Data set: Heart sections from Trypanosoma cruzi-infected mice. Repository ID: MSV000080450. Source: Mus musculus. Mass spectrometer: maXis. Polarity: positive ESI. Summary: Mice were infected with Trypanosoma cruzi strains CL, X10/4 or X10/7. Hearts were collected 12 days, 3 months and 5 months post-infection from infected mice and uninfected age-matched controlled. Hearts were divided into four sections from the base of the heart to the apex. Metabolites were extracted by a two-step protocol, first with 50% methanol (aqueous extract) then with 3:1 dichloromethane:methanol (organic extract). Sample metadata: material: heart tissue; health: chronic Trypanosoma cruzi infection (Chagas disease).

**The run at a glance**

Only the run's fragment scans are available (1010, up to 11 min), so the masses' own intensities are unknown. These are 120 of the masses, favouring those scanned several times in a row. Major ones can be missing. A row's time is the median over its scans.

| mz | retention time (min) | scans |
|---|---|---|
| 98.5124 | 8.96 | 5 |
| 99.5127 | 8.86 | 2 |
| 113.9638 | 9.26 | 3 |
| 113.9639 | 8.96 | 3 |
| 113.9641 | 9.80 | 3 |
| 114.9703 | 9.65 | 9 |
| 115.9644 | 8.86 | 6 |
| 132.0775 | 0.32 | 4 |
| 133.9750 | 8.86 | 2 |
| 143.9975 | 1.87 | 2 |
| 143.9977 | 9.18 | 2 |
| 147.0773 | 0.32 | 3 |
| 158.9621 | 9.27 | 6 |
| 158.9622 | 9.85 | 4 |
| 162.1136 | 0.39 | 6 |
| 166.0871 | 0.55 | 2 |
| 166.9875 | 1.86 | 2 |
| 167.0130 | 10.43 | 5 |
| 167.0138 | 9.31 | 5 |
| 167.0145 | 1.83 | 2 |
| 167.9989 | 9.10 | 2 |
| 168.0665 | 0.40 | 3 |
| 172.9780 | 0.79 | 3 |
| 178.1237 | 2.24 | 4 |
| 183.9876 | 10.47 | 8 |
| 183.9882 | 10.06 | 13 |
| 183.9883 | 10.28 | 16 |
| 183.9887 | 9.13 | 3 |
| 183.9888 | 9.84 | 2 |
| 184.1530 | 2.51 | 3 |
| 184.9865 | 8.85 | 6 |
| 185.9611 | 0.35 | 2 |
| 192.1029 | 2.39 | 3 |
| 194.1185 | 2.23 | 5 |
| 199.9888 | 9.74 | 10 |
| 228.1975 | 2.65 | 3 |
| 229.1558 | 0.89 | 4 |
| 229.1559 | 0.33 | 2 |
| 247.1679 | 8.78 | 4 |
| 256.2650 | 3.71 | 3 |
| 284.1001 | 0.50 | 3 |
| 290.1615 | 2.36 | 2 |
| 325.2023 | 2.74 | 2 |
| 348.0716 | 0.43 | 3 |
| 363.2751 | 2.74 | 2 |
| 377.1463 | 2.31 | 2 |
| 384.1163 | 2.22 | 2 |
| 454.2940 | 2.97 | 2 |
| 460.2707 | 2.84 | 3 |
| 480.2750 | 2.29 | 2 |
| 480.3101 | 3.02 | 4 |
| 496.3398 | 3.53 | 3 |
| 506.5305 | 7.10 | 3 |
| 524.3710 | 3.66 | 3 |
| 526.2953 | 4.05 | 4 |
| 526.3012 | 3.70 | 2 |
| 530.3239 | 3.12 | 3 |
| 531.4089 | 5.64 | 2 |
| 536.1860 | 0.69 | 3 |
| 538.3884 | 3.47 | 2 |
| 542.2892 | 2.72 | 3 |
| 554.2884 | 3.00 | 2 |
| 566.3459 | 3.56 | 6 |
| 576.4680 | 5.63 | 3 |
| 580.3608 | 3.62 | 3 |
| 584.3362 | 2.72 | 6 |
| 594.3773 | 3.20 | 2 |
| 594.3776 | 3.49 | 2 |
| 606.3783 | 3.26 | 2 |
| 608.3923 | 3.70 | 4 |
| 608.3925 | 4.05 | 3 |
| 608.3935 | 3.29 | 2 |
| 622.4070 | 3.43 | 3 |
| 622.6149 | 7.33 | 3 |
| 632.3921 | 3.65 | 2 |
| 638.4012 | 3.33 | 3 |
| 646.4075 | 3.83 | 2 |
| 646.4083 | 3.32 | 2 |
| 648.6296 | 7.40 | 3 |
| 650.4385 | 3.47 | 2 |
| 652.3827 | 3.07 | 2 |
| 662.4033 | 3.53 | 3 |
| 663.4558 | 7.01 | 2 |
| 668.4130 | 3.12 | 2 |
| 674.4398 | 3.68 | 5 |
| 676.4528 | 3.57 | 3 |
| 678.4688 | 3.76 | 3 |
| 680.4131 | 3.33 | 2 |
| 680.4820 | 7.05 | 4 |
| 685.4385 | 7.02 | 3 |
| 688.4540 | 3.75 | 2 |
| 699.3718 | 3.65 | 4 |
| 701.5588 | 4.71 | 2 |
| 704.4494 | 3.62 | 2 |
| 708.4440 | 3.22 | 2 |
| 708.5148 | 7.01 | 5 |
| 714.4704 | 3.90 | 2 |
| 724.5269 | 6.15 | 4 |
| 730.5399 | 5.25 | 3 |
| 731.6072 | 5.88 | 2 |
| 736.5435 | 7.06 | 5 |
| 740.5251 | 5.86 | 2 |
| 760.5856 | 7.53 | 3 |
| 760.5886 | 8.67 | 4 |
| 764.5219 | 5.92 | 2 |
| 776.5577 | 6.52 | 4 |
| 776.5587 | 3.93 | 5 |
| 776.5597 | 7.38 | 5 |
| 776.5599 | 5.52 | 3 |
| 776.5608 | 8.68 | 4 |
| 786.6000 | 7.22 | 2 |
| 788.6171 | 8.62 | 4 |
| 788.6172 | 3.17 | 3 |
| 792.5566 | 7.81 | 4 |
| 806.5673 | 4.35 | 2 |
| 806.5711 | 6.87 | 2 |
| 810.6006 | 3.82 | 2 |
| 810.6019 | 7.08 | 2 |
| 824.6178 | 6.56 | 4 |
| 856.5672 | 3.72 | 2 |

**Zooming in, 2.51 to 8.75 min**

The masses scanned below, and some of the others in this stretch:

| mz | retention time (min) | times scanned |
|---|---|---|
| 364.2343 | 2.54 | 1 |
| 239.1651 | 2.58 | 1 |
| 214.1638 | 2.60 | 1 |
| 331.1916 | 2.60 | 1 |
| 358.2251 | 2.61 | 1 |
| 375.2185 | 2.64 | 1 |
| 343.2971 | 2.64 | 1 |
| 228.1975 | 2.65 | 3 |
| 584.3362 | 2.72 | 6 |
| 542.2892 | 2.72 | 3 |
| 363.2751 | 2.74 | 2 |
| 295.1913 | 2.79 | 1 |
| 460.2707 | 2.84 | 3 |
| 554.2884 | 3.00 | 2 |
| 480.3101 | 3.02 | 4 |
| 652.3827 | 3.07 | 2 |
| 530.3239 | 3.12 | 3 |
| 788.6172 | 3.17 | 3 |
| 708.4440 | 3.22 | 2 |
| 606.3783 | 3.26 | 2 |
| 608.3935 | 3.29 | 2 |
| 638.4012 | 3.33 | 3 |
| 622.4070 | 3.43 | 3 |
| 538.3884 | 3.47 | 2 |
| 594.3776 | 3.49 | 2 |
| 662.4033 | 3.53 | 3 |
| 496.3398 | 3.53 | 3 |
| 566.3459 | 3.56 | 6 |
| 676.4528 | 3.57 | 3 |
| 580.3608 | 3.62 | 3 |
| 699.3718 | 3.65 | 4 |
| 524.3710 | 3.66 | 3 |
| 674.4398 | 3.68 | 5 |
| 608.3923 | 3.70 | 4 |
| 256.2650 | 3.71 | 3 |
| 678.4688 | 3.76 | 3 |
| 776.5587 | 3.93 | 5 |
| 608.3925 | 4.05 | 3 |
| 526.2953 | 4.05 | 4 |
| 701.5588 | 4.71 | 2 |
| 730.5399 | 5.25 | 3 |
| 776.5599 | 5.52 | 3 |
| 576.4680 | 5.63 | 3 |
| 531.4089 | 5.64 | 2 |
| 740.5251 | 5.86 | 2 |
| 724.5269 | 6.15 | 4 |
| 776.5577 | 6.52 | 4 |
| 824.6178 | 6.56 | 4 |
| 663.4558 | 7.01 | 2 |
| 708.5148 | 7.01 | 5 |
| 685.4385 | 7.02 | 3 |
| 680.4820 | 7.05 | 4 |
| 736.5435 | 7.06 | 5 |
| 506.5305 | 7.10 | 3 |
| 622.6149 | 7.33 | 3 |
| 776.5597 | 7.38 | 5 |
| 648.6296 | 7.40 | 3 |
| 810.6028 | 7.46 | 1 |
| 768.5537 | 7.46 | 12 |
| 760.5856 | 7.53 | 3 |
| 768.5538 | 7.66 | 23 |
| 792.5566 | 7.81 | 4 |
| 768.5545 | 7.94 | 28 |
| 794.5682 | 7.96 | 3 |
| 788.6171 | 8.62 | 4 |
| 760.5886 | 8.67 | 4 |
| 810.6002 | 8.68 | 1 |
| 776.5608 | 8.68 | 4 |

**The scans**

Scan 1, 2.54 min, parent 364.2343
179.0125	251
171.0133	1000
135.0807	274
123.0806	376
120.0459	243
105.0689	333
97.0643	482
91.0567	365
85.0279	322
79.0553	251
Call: Low-mass fragments fit 79.0553 C6H7+. Ranked ion formulas (unconfirmed): C18H38NO2S2+ 0.31. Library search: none.

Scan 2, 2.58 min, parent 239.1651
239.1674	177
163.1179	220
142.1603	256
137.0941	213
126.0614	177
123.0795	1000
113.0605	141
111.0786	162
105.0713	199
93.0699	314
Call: Tentative composition C14H23O3+. (p = 0.78).
Peaks: 93.0699 C7H9+; 105.0713 C8H9+; 113.0605 C6H9O2+; 123.0795 C8H11O+

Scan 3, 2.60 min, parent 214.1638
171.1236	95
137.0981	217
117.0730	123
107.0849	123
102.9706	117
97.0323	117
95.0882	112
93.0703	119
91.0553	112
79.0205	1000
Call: Formula: undetermined. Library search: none.

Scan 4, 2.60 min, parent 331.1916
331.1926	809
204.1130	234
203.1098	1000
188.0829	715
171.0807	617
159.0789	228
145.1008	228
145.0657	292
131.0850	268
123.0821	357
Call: The ion is C20H27O4+. (p = 0.99).
Peaks: 123.0821 C8H11O+; 131.0850 C10H11+; 145.0657 C10H9O+; 145.1008 C11H13+; 159.0789 C11H11O+; 171.0807 C12H11O+; 331.1926 C20H27O4+ precursor

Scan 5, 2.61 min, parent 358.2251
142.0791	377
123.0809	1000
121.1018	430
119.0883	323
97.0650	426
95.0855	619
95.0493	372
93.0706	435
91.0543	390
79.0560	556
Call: Low-mass fragments fit 121.1018 C9H13+, 93.0706 C7H9+, 79.0560 C6H7+. Formula: undetermined. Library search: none.

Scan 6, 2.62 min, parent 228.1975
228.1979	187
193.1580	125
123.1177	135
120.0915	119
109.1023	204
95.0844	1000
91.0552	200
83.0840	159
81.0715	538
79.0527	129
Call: Tentative composition C13H26NO2+. (p = 0.80).
Peaks: 79.0527 C6H7+; 81.0715 C6H9+; 83.0840 C6H11+; 91.0552 C7H7+; 95.0844 C7H11+; 109.1023 C8H13+; 123.1177 C9H15+; 193.1580 C13H21O+ (loss of H2O + NH3); 228.1979 C13H26NO2+ precursor

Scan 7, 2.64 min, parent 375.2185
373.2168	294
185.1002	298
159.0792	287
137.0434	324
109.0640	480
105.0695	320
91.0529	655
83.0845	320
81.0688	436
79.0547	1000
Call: Low-mass fragments fit 83.0845 C6H11+. Formula: undetermined. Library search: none.

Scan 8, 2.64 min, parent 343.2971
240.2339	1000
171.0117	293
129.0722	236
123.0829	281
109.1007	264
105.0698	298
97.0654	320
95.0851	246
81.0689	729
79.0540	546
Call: Tentative composition C19H39N2O3+. This scan alone may not settle the call. (p = 0.72).
Peaks: 79.0540 C6H7+; 81.0689 C6H9+; 95.0851 C7H11+; 97.0654 C6H9O+; 105.0698 C8H9+; 109.1007 C8H13+; 240.2339 C15H30NO+

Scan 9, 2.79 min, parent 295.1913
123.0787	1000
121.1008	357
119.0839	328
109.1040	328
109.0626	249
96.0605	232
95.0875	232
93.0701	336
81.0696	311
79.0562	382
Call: Ion C17H27O4+, likely [M+H]+ of C17H26O4; structure open. Some main peaks are unassigned, so the spectrum may be mixed.

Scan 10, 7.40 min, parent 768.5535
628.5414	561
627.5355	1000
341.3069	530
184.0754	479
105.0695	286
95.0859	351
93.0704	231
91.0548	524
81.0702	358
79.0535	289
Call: The ion is C43H79NO8P+. (p = 0.99). Likely class: Glycerophospholipids.
Peaks: 79.0535 C6H7+; 81.0702 C6H9+; 91.0548 C7H7+; 93.0704 C7H9+; 95.0859 C7H11+; 105.0695 C8H9+; 341.3069 C21H41O3+; 627.5355 C41H71O4+; 628.5414 C37H75NO4P+

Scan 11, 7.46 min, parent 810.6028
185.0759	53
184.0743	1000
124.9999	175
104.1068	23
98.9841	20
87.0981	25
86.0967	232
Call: [M+H]+ of PC 38:4, C46H84NO8P (rule-based lipid annotation). Sum composition; the individual chains are not resolved.
Peaks: 86.0967 C5H12N+

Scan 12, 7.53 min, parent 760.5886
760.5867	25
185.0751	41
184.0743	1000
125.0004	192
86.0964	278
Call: Fragments are those of a phosphatidylcholine. Mass fits PC 34:1, C42H82NO8P, as [M+H]+.
Peaks: 86.0964 C5H12N+; 760.5867 C42H83NO8P+ precursor

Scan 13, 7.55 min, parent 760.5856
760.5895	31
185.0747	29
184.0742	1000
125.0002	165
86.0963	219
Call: [M+H]+ of PC 34:1, C42H82NO8P (rule-based lipid annotation).
Peaks: 86.0963 C5H12N+; 760.5895 C42H83NO8P+ precursor

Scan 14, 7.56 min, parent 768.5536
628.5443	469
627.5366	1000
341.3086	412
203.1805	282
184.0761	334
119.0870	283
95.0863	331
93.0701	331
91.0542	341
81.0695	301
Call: The ion is C43H79NO8P+. (p = 0.99). Likely class: Glycerophospholipids.
Peaks: 81.0695 C6H9+; 91.0542 C7H7+; 93.0701 C7H9+; 95.0863 C7H11+; 119.0870 C9H11+; 203.1805 C15H23+; 627.5366 C41H71O4+; 628.5443 C37H75NO4P+

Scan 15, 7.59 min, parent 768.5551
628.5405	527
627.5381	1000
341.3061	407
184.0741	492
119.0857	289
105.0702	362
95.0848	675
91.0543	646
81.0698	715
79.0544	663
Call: The ion is C43H79NO8P+. (p = 0.99). Likely class: Glycerophospholipids.
Peaks: 79.0544 C6H7+; 81.0698 C6H9+; 91.0543 C7H7+; 95.0848 C7H11+; 105.0702 C8H9+; 119.0857 C9H11+; 341.3061 C21H41O3+; 627.5381 C41H71O4+; 628.5405 C37H75NO4P+

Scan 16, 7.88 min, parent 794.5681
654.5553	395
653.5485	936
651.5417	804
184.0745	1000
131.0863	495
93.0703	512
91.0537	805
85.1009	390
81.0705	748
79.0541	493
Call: The ion is C45H81NO8P+. (p = 0.98). Likely class: Glycerophospholipids.
Peaks: 79.0541 C6H7+; 81.0705 C6H9+; 85.1009 C6H13+; 91.0537 C7H7+; 93.0703 C7H9+; 131.0863 C10H11+; 654.5553 C39H77NO4P+

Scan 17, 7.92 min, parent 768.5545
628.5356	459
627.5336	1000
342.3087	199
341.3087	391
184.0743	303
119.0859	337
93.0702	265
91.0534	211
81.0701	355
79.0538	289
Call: The ion is C43H79NO8P+. (p = 0.99). Likely class: Glycerophospholipids.
Peaks: 79.0538 C6H7+; 81.0701 C6H9+; 91.0534 C7H7+; 93.0702 C7H9+; 119.0859 C9H11+; 627.5336 C41H71O4+

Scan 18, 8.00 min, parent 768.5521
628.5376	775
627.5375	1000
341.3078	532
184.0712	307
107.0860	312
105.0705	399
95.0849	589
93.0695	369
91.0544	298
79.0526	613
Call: The ion is C43H79NO8P+. (p = 0.96). Likely class: Glycerophospholipids.
Peaks: 79.0526 C6H7+; 91.0544 C7H7+; 93.0695 C7H9+; 95.0849 C7H11+; 105.0705 C8H9+; 107.0860 C8H11+; 341.3078 C21H41O3+; 627.5375 C41H71O4+

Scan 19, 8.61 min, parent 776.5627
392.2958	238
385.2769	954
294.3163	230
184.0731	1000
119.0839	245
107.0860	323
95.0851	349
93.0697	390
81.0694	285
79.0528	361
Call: The ion is C45H79NO7P+. (p = 1.00). Likely class: Glycerophospholipids.
Peaks: 79.0528 C6H7+; 81.0694 C6H9+; 93.0697 C7H9+; 95.0851 C7H11+; 107.0860 C8H11+; 119.0839 C9H11+; 294.3163 C20H40N+

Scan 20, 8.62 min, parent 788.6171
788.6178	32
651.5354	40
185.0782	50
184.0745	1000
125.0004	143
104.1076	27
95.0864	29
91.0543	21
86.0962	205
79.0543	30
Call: Level 3: PC 36:1 | C44H86NO8P | [M+H]+. Sum composition; the individual chains are not resolved.
Peaks: 86.0962 C5H12N+; 788.6178 C44H87NO8P+ precursor

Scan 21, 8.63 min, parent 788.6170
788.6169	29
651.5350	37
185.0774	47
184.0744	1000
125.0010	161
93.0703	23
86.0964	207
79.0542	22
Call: PC 36:1, C44H86NO8P, [M+H]+; phosphatidylcholine by its class-specific fragments. Sum composition; the individual chains are not resolved.
Peaks: 86.0964 C5H12N+; 788.6169 C44H87NO8P+ precursor

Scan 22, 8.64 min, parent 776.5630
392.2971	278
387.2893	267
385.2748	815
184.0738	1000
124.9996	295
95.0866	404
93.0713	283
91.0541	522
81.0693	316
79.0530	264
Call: The ion is C45H79NO7P+. (p = 1.00). Likely class: Glycerophospholipids.
Peaks: 79.0530 C6H7+; 81.0693 C6H9+; 91.0541 C7H7+; 93.0713 C7H9+; 95.0866 C7H11+; 387.2893 C25H39O3+

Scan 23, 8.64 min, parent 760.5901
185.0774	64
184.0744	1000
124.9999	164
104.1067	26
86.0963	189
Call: phosphatidylcholine; PC 34:1; C42H82NO8P; [M+H]+. Only the total of carbons and double bonds is known.
Peaks: 86.0963 C5H12N+

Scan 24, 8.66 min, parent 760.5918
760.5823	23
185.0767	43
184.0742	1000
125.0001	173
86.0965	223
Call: Ion C42H83NO8P+, likely [M+H]+ of C42H82NO8P; structure open. (p = 0.95). Likely class: Glycerophospholipids.
Peaks: 86.0965 C5H12N+; 760.5823 C42H83NO8P+ precursor

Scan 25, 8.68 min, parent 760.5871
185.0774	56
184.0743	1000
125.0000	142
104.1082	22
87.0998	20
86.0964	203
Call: Fragments are those of a phosphatidylcholine. Mass fits PC 34:1, C42H82NO8P, as [M+H]+. Sum composition; the individual chains are not resolved.
Peaks: 86.0964 C5H12N+

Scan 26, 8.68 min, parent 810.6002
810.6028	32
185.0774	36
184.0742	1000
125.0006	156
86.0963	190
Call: Appears at about the same time as scan 20, and the two masses fit one molecule, C44H86NO8P, as [M+H]+ there and [M+Na]+ here. From this scan alone: phosphatidylcholine; PC 38:4; C46H84NO8P; [M+H]+.
Peaks: 86.0963 C5H12N+; 810.6028 C46H85NO8P+ precursor

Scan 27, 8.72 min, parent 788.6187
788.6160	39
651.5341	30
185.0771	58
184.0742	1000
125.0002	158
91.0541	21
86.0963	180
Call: Lipid: PC 36:1 (C44H86NO8P, [M+H]+). Only the total of carbons and double bonds is known.
Peaks: 86.0963 C5H12N+; 788.6160 C44H87NO8P+ precursor

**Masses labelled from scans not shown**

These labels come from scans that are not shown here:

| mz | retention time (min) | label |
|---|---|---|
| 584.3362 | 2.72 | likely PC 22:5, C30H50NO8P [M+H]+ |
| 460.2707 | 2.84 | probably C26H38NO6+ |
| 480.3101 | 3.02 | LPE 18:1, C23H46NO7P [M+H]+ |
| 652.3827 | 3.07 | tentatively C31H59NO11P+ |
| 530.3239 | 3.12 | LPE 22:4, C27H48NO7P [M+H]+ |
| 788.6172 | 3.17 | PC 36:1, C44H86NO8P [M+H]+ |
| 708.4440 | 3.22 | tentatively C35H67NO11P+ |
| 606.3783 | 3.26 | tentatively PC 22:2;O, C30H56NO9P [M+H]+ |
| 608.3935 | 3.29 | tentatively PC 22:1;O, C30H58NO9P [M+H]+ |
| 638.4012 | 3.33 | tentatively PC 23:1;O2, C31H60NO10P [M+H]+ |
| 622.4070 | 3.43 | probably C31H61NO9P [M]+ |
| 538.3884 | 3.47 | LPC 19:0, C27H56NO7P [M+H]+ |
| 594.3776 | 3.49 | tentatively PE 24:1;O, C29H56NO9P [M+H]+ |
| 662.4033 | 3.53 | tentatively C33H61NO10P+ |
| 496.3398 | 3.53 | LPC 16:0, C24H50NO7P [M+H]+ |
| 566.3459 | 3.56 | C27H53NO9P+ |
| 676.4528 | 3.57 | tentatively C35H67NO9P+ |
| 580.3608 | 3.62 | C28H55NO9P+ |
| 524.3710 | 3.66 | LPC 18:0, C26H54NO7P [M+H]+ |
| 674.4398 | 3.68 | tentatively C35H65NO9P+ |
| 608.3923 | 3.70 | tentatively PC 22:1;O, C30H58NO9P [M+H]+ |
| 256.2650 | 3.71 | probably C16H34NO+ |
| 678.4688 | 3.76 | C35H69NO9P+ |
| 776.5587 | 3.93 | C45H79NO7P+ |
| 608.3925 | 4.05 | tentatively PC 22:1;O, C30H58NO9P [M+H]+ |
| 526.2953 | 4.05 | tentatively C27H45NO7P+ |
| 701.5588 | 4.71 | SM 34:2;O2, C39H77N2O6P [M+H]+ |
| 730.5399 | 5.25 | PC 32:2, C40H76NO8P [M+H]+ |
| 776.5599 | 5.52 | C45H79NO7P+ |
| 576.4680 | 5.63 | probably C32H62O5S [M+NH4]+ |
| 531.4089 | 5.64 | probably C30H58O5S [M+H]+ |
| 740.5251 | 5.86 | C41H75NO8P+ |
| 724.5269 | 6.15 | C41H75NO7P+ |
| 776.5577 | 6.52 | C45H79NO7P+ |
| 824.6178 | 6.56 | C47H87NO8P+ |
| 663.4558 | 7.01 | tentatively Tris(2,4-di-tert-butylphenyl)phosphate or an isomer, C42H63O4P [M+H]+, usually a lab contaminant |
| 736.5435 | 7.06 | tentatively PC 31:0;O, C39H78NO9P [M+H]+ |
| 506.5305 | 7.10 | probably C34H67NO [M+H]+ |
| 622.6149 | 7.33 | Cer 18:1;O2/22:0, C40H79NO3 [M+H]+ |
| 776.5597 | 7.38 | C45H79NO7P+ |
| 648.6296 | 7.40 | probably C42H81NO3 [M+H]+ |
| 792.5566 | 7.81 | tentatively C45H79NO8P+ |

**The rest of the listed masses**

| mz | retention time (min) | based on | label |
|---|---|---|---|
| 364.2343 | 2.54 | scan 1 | unknown |
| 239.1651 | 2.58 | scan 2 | tentatively C14H23O3+ |
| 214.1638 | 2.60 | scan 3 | unknown |
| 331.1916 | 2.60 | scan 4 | C20H27O4+ |
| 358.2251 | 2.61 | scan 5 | unknown |
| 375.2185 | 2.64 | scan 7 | unknown |
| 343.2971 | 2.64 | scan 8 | tentatively C19H39N2O3+ |
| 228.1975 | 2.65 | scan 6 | tentatively C13H26NO2+ |
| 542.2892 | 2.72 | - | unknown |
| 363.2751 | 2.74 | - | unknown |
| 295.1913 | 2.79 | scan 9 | probably C17H26O4 [M+H]+ (the spectrum may be mixed) |
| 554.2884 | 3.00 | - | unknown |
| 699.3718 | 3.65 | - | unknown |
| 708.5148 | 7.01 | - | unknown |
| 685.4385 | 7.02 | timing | probably [M+Na]+ of the molecule that gives 663.4558 (tentatively Tris(2,4-di-tert-butylphenyl)phosphate or an isomer), usually a lab contaminant |
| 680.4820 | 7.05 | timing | probably [M+NH4]+ of the molecule that gives 663.4558 (tentatively Tris(2,4-di-tert-butylphenyl)phosphate or an isomer), usually a lab contaminant |
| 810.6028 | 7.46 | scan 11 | PC 38:4, C46H84NO8P [M+H]+ |
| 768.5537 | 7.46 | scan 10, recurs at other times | C43H79NO8P+ (perhaps background, or a peak's tail) |
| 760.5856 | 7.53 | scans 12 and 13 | PC 34:1, C42H82NO8P [M+H]+ |
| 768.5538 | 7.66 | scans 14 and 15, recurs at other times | C43H79NO8P+ (perhaps background, or a peak's tail) |
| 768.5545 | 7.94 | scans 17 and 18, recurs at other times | C43H79NO8P+ (perhaps background, or a peak's tail) |
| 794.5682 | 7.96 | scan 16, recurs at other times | C45H81NO8P+ (perhaps background, or a peak's tail) |
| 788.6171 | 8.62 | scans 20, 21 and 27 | PC 36:1, C44H86NO8P [M+H]+ |
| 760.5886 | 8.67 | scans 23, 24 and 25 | PC 34:1, C42H82NO8P [M+H]+ |
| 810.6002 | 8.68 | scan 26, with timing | PC 38:4, C46H84NO8P [M+H]+, though it may just be [M+Na]+ of the molecule that gives 788.6171 (PC 36:1) |
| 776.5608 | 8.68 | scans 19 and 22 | C45H79NO7P+ |

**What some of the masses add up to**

- At 7.01 min, 3 masses probably come from one molecule, tentatively Tris(2,4-di-tert-butylphenyl)phosphate or an isomer (C42H63O4P), usually a lab contaminant: 663.4558 [M+H]+, 685.4385 [M+Na]+ and 680.4820 [M+NH4]+.